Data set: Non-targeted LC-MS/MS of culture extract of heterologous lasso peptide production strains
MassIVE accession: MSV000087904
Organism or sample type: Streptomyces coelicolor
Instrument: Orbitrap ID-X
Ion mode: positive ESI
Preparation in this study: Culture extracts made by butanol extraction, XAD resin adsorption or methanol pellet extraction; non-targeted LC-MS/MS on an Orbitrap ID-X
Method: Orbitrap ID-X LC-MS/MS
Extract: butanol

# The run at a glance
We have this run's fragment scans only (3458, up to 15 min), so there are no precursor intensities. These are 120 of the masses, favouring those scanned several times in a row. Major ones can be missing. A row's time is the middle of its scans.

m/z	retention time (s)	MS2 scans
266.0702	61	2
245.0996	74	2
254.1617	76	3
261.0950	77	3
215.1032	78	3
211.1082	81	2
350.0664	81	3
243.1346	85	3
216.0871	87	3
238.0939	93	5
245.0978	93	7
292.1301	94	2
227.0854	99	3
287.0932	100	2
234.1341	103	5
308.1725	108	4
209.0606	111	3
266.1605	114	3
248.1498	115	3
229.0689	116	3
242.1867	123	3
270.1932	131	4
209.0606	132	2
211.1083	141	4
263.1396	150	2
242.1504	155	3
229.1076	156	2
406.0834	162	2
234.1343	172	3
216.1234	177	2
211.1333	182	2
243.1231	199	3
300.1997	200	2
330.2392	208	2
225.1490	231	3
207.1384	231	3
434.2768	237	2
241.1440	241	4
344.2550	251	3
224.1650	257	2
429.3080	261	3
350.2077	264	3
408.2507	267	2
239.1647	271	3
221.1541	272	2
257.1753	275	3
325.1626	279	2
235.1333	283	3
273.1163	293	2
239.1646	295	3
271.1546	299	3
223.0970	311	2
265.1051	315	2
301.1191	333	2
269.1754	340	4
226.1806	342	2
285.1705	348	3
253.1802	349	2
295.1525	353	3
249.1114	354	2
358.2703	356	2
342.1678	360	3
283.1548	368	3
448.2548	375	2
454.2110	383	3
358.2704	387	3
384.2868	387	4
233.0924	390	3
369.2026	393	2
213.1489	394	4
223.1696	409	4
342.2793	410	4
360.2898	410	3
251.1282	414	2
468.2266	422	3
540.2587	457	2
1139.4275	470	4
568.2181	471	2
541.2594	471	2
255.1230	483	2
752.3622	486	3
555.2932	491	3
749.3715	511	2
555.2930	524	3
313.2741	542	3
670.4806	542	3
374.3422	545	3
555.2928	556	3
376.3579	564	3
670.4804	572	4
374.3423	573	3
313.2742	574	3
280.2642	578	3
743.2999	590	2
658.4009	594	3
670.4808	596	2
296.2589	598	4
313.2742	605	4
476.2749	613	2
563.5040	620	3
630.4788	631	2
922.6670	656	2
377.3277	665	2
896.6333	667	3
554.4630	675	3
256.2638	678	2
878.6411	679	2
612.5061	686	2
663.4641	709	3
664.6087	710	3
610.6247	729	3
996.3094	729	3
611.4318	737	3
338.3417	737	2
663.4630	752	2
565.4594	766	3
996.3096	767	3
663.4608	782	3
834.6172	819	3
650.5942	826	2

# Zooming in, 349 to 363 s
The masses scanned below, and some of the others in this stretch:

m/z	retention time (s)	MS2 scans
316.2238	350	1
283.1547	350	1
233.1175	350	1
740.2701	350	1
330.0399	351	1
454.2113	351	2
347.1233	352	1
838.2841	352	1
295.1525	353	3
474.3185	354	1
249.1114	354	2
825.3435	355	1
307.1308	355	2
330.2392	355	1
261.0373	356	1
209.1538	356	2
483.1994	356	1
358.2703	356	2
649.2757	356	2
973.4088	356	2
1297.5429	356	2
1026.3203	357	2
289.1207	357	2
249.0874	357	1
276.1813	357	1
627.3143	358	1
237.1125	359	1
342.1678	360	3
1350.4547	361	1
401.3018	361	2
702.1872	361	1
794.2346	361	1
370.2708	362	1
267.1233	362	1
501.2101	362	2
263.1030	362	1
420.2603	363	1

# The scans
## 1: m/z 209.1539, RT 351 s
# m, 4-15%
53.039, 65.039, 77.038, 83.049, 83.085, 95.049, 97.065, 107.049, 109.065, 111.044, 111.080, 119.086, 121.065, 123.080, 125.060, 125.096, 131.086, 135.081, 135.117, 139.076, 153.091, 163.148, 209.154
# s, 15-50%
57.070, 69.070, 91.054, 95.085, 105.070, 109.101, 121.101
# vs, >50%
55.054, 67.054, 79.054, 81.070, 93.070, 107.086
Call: Composition C13H21O2+; not identified further.
Peak formulas, by exact mass: 209.154 C13H21O2+ precursor; 163.148 C12H19+; 153.091 C9H13O2+; 139.076 C8H11O2+; 135.117 C10H15+; 135.081 C9H11O+; 131.086 C10H11+; 125.096 C8H13O+; 125.060 C7H9O2+; 123.080 C8H11O+; 121.101 C9H13+; 121.065 C8H9O+; 119.086 C9H11+; 111.080 C7H11O+; 111.044 C6H7O2+; 109.101 C8H13+; 109.065 C7H9O+; 107.086 C8H11+; 107.049 C7H7O+; 105.070 C8H9+; 97.065 C6H9O+; 95.085 C7H11+; 95.049 C6H7O+; 93.070 C7H9+; 91.054 C7H7+; 83.085 C6H11+; 83.049 C5H7O+; 81.070 C6H9+; 79.054 C6H7+; 77.038 C6H5+; 69.070 C5H9+; 67.054 C5H7+; 65.039 C5H5+; 57.070 C4H9+; 55.054 C4H7+; 53.039 C4H5+

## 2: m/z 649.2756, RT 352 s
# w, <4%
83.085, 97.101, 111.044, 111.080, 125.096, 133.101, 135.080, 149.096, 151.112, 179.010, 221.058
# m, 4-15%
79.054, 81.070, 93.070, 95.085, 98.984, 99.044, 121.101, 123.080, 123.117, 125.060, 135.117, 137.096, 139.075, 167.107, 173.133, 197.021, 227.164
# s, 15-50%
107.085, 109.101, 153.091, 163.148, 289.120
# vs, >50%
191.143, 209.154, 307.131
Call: By mass alone: 173.133 C13H17+, 167.107 C10H15O2+, 163.148 C12H19+, 137.096 C9H13O+, 125.060 C7H9O2+, 123.080 C8H11O+, 121.101 C9H13+, 109.101 C8H13+, 107.085 C8H11+, 99.044 C5H7O2+, 95.085 C7H11+, 93.070 C7H9+, 81.070 C6H9+, 79.054 C6H7+. Ranked ion formulas (unconfirmed): C38H42NaO8+ 0.10. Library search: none.

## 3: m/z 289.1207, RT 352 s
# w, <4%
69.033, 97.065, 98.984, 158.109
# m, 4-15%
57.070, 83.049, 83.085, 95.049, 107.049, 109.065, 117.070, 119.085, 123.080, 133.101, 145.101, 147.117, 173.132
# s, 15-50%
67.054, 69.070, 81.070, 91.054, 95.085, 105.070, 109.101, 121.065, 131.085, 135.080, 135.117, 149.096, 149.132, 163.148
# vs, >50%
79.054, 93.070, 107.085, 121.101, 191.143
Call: Losses from the precursor: H3PO4 to 191.143. By mass alone: 163.148 C12H19+, 149.132 C11H17+, 149.096 C10H13O+, 147.117 C11H15+, 145.101 C11H13+, 135.117 C10H15+, 135.080 C9H11O+, 133.101 C10H13+, 131.085 C10H11+, 123.080 C8H11O+, 121.101 C9H13+, 121.065 C8H9O+, 119.085 C9H11+, 117.070 C9H9+, 109.101 C8H13+, 109.065 C7H9O+, 107.085 C8H11+, 107.049 C7H7O+, 105.070 C8H9+, 95.085 C7H11+, 95.049 C6H7O+, 93.070 C7H9+, 91.054 C7H7+, 83.085 C6H11+, 83.049 C5H7O+, 81.070 C6H9+, 79.054 C6H7+, 69.070 C5H9+, 67.054 C5H7+, 57.070 C4H9+. Ranked ion formulas (unconfirmed): C13H22O5P+ 0.47. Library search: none.

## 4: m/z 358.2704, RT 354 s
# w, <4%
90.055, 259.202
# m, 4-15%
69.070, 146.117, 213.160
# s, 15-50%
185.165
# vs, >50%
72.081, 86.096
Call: Ion C18H36N3O4+, likely [M+H]+ of C18H35N3O4; structure open. Likely class: Polypeptides.
Peak formulas, by exact mass: 213.160 C11H21N2O2+; 185.165 C10H21N2O+; 146.117 C7H16NO2+; 86.096 C5H12N+; 72.081 C4H10N+; 69.070 C5H9+

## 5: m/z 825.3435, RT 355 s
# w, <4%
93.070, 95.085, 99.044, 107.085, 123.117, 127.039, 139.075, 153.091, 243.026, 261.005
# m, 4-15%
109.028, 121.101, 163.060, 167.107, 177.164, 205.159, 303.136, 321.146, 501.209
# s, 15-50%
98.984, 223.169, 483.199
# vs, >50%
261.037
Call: By mass alone: 167.107 C10H15O2+, 109.028 C6H5O2+. Formula: undetermined. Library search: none.

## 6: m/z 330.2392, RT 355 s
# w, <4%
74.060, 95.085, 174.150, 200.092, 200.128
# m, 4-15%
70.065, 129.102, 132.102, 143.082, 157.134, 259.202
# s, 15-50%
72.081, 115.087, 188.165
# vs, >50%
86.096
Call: Ion C16H32N3O4+, likely [M+H]+ of C16H31N3O4; structure open. Likely class: Polypeptides.
Peak formulas, by exact mass: 259.202 C13H27N2O3+; 188.165 C10H22NO2+; 157.134 C8H17N2O+; 143.082 C6H11N2O2+; 132.102 C6H14NO2+; 129.102 C6H13N2O+; 115.087 C5H11N2O+; 86.096 C5H12N+; 72.081 C4H10N+; 70.065 C4H8N+

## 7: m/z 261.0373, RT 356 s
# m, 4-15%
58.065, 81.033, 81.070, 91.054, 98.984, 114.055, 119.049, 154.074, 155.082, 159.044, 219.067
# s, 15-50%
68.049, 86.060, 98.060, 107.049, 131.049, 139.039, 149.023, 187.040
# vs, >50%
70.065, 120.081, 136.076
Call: Losses from the precursor: C6H10O5 to 98.984. By mass alone: 139.039 C7H7O3+, 114.055 C5H8NO2+, 107.049 C7H7O+, 98.060 C5H8NO+, 91.054 C7H7+, 86.060 C4H8NO+, 81.033 C5H5O+, 70.065 C4H8N+, 68.049 C4H6N+. Ranked ion formulas (unconfirmed): C9H13N2O3S2+ 0.10. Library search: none.

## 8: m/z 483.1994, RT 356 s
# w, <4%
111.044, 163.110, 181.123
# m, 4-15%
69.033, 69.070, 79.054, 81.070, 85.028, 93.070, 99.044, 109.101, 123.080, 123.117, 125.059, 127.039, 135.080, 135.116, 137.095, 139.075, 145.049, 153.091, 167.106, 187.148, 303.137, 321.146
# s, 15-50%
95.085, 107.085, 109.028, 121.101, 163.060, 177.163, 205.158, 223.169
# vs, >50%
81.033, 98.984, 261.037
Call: By mass alone: 135.116 C10H15+, 127.039 C6H7O3+, 123.117 C9H15+, 121.101 C9H13+, 109.101 C8H13+, 107.085 C8H11+, 99.044 C5H7O2+, 95.085 C7H11+, 93.070 C7H9+, 85.028 C4H5O2+, 81.070 C6H9+, 79.054 C6H7+, 69.070 C5H9+. Ranked ion formulas (unconfirmed): C20H36O11P+ 0.43; C25H32NaO8+ 0.13. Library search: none.

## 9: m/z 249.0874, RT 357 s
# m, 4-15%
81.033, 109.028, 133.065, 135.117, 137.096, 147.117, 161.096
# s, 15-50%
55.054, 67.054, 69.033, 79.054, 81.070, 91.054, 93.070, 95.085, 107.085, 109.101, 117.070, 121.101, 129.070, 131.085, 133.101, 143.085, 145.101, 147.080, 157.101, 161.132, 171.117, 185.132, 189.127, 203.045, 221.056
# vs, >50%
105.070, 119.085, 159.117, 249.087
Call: Ion C12H13N2O4+, likely [M+H]+ of C12H12N2O4; structure open. This scan alone may not settle the call.
Ranked candidates for C12H12N2O4 [M+H]+: CCn1cc(C(=O)O)c(=O)c2cc(O)c(C)nc21 12%; Hydroxynalidixic acid, CCn1cc(C(=O)O)c(=O)c2ccc(CO)nc21 7%; not listed 81%
Peak formulas, by exact mass: 249.087 C12H13N2O4+ precursor; 221.056 C10H9N2O4+; 203.045 C10H7N2O3+; 161.096 C11H13O+; 147.080 C10H11O+; 145.101 C11H13+; 143.085 C11H11+; 137.096 C9H13O+; 133.101 C10H13+; 133.065 C9H9O+; 131.085 C10H11+; 129.070 C10H9+; 121.101 C9H13+; 119.085 C9H11+; 117.070 C9H9+; 109.028 C6H5O2+; 107.085 C8H11+; 105.070 C8H9+; 93.070 C7H9+; 91.054 C7H7+; 81.070 C6H9+; 81.033 C5H5O+; 79.054 C6H7+; 69.033 C4H5O+; 67.054 C5H7+; 55.054 C4H7+

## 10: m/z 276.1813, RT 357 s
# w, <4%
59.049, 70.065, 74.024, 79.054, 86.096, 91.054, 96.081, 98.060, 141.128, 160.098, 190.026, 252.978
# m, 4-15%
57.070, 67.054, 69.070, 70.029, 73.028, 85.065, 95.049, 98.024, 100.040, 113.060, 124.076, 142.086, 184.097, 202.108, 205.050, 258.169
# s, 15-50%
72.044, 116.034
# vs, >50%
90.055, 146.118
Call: [M+H]+ of C13H25NO5; best candidate, uncertain: CCCCOC(=O)CCNC(=O)C(O)C(C)(C)CO. Likely class: Carboxylic acids and derivatives.
Ranked candidates for C13H25NO5 [M+H]+: CCCCOC(=O)CCNC(=O)C(O)C(C)(C)CO 63%; CC(C)COC(=O)CCNC(=O)C(O)C(C)(C)CO 18%; CC(C)(C)OC(=O)CCNC(=O)C(O)C(C)(C)CO 4%; not listed 15%
Peak formulas, by exact mass: 258.169 C13H24NO4+; 202.108 C9H16NO4+; 146.118 C7H16NO2+; 142.086 C7H12NO2+; 124.076 C7H10NO+; 116.034 C4H6NO3+; 113.060 C6H9O2+; 100.040 C4H6NO2+; 98.024 C4H4NO2+; 95.049 C6H7O+; 90.055 C3H8NO2+; 85.065 C5H9O+; 73.028 C3H5O2+; 72.044 C3H6NO+; 70.029 C3H4NO+; 69.070 C5H9+; 67.054 C5H7+; 57.070 C4H9+

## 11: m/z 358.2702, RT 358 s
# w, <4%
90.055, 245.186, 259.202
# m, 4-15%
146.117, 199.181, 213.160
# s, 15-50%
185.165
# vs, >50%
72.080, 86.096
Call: Ion C18H36N3O4+, likely [M+H]+ of C18H35N3O4; structure open. Likely class: Polypeptides.
Peak formulas, by exact mass: 213.160 C11H21N2O2+; 199.181 C11H23N2O+; 185.165 C10H21N2O+; 146.117 C7H16NO2+; 86.096 C5H12N+; 72.080 C4H10N+

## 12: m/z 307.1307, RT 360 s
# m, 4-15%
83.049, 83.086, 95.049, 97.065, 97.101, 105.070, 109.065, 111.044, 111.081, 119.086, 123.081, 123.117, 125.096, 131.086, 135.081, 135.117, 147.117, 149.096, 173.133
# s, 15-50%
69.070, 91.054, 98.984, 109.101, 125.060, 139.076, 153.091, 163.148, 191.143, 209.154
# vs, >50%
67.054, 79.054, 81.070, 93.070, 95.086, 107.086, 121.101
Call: Losses from the precursor: H3PO4 to 209.154. By mass alone: 173.133 C13H17+, 163.148 C12H19+, 153.091 C9H13O2+, 149.096 C10H13O+, 147.117 C11H15+, 139.076 C8H11O2+, 135.117 C10H15+, 135.081 C9H11O+, 131.086 C10H11+, 125.096 C8H13O+, 125.060 C7H9O2+, 123.117 C9H15+, 123.081 C8H11O+, 121.101 C9H13+, 119.086 C9H11+, 111.081 C7H11O+, 111.044 C6H7O2+, 109.101 C8H13+, 109.065 C7H9O+, 107.086 C8H11+, 105.070 C8H9+, 97.101 C7H13+, 97.065 C6H9O+, 95.086 C7H11+, 95.049 C6H7O+, 93.070 C7H9+, 91.054 C7H7+, 83.086 C6H11+, 83.049 C5H7O+, 81.070 C6H9+, 79.054 C6H7+, 69.070 C5H9+, 67.054 C5H7+. Ranked ion formulas (unconfirmed): C13H24O6P+ 0.38. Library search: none.

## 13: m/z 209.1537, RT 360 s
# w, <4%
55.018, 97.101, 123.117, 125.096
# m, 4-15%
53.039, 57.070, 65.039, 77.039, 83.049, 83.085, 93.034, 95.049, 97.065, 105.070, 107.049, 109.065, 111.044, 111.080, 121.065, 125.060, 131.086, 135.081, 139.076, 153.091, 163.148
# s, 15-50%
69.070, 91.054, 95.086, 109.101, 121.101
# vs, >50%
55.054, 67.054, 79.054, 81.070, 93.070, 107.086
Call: Composition C13H21O2+; not identified further.
Peak formulas, by exact mass: 163.148 C12H19+; 153.091 C9H13O2+; 139.076 C8H11O2+; 135.081 C9H11O+; 131.086 C10H11+; 125.060 C7H9O2+; 121.101 C9H13+; 121.065 C8H9O+; 111.080 C7H11O+; 111.044 C6H7O2+; 109.101 C8H13+; 109.065 C7H9O+; 107.086 C8H11+; 107.049 C7H7O+; 105.070 C8H9+; 97.065 C6H9O+; 95.086 C7H11+; 95.049 C6H7O+; 93.070 C7H9+; 93.034 C6H5O+; 91.054 C7H7+; 83.085 C6H11+; 83.049 C5H7O+; 81.070 C6H9+; 79.054 C6H7+; 77.039 C6H5+; 69.070 C5H9+; 67.054 C5H7+; 65.039 C5H5+; 57.070 C4H9+; 55.054 C4H7+; 53.039 C4H5+

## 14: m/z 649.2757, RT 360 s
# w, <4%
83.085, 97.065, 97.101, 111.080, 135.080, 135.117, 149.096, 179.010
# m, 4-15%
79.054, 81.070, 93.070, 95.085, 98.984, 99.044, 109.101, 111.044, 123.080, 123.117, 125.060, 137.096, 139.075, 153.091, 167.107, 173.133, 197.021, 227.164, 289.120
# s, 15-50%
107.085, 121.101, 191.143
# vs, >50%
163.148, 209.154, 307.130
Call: By mass alone: 173.133 C13H17+, 163.148 C12H19+, 125.060 C7H9O2+, 123.117 C9H15+, 121.101 C9H13+, 111.044 C6H7O2+, 109.101 C8H13+, 107.085 C8H11+, 95.085 C7H11+, 93.070 C7H9+, 81.070 C6H9+, 79.054 C6H7+. Ranked ion formulas (unconfirmed): C38H42NaO8+ 0.10. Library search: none.

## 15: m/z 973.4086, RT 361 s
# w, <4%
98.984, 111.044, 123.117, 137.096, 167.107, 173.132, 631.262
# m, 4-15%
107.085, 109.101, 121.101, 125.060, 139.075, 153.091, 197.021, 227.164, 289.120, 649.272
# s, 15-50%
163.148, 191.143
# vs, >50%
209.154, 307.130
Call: By mass alone: 163.148 C12H19+, 125.060 C7H9O2+, 121.101 C9H13+, 109.101 C8H13+, 107.085 C8H11+. Formula: undetermined. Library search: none.

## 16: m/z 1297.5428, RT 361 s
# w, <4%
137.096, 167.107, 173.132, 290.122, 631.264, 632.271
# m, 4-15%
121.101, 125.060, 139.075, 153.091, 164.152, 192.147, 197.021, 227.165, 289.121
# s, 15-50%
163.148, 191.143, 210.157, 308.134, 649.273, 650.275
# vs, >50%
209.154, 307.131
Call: By mass alone: 163.148 C12H19+, 121.101 C9H13+. Formula: undetermined. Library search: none.

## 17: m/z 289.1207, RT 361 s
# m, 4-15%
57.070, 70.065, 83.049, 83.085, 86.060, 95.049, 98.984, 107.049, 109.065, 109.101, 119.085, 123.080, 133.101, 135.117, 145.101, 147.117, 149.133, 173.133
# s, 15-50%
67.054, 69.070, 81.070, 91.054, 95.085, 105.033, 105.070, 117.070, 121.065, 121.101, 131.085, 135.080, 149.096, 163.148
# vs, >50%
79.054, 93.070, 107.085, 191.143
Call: Losses from the precursor: H3PO4 to 191.143. Ranked ion formulas (unconfirmed): C13H22O5P+ 0.51. If right, neutral C13H21O5P, [M+H]+. If C13H22O5P+: assigned product ions: 191.143 C13H19O+, 163.148 C12H19+, 149.133 C11H17+, 149.096 C10H13O+, 147.117 C11H15+, 145.101 C11H13+, 135.117 C10H15+, 135.080 C9H11O+, 133.101 C10H13+, 131.085 C10H11+, 123.080 C8H11O+, 121.101 C9H13+, 121.065 C8H9O+, 119.085 C9H11+, 117.070 C9H9+, 109.101 C8H13+, 109.065 C7H9O+, 107.085 C8H11+, 107.049 C7H7O+, 105.070 C8H9+, 105.033 C7H5O+, 98.984 H4O4P+, 95.085 C7H11+, 95.049 C6H7O+, 93.070 C7H9+, 91.054 C7H7+, 83.085 C6H11+, 83.049 C5H7O+, 81.070 C6H9+, 79.054 C6H7+, 69.070 C5H9+, 67.054 C5H7+, 57.070 C4H9+. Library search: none.

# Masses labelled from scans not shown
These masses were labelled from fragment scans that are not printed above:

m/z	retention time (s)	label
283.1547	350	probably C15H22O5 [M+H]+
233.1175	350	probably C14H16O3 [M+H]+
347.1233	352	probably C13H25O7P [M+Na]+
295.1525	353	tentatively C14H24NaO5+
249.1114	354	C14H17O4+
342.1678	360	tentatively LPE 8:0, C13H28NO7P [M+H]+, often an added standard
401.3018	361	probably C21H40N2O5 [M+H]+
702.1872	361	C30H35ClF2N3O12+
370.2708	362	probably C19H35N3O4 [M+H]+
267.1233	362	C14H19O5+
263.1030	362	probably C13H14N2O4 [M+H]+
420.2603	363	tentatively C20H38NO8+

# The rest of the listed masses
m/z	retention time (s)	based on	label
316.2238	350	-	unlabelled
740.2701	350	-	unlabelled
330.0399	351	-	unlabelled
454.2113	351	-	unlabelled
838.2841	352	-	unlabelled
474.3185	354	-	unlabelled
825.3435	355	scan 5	unlabelled
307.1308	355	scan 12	unlabelled
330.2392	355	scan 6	probably C16H31N3O4 [M+H]+
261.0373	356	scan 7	unlabelled
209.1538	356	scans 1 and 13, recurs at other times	C13H21O2+ (perhaps background, or a peak's tail)
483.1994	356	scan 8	unlabelled
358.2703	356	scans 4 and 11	probably C18H35N3O4 [M+H]+
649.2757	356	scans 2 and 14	unlabelled
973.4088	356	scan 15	unlabelled
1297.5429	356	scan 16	unlabelled
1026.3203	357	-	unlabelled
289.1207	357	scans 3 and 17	unlabelled
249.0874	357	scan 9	probably C12H12N2O4 [M+H]+
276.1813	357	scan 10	tentatively CCCCOC(=O)CCNC(=O)C(O)C(C)(C)CO, C13H25NO5 [M+H]+
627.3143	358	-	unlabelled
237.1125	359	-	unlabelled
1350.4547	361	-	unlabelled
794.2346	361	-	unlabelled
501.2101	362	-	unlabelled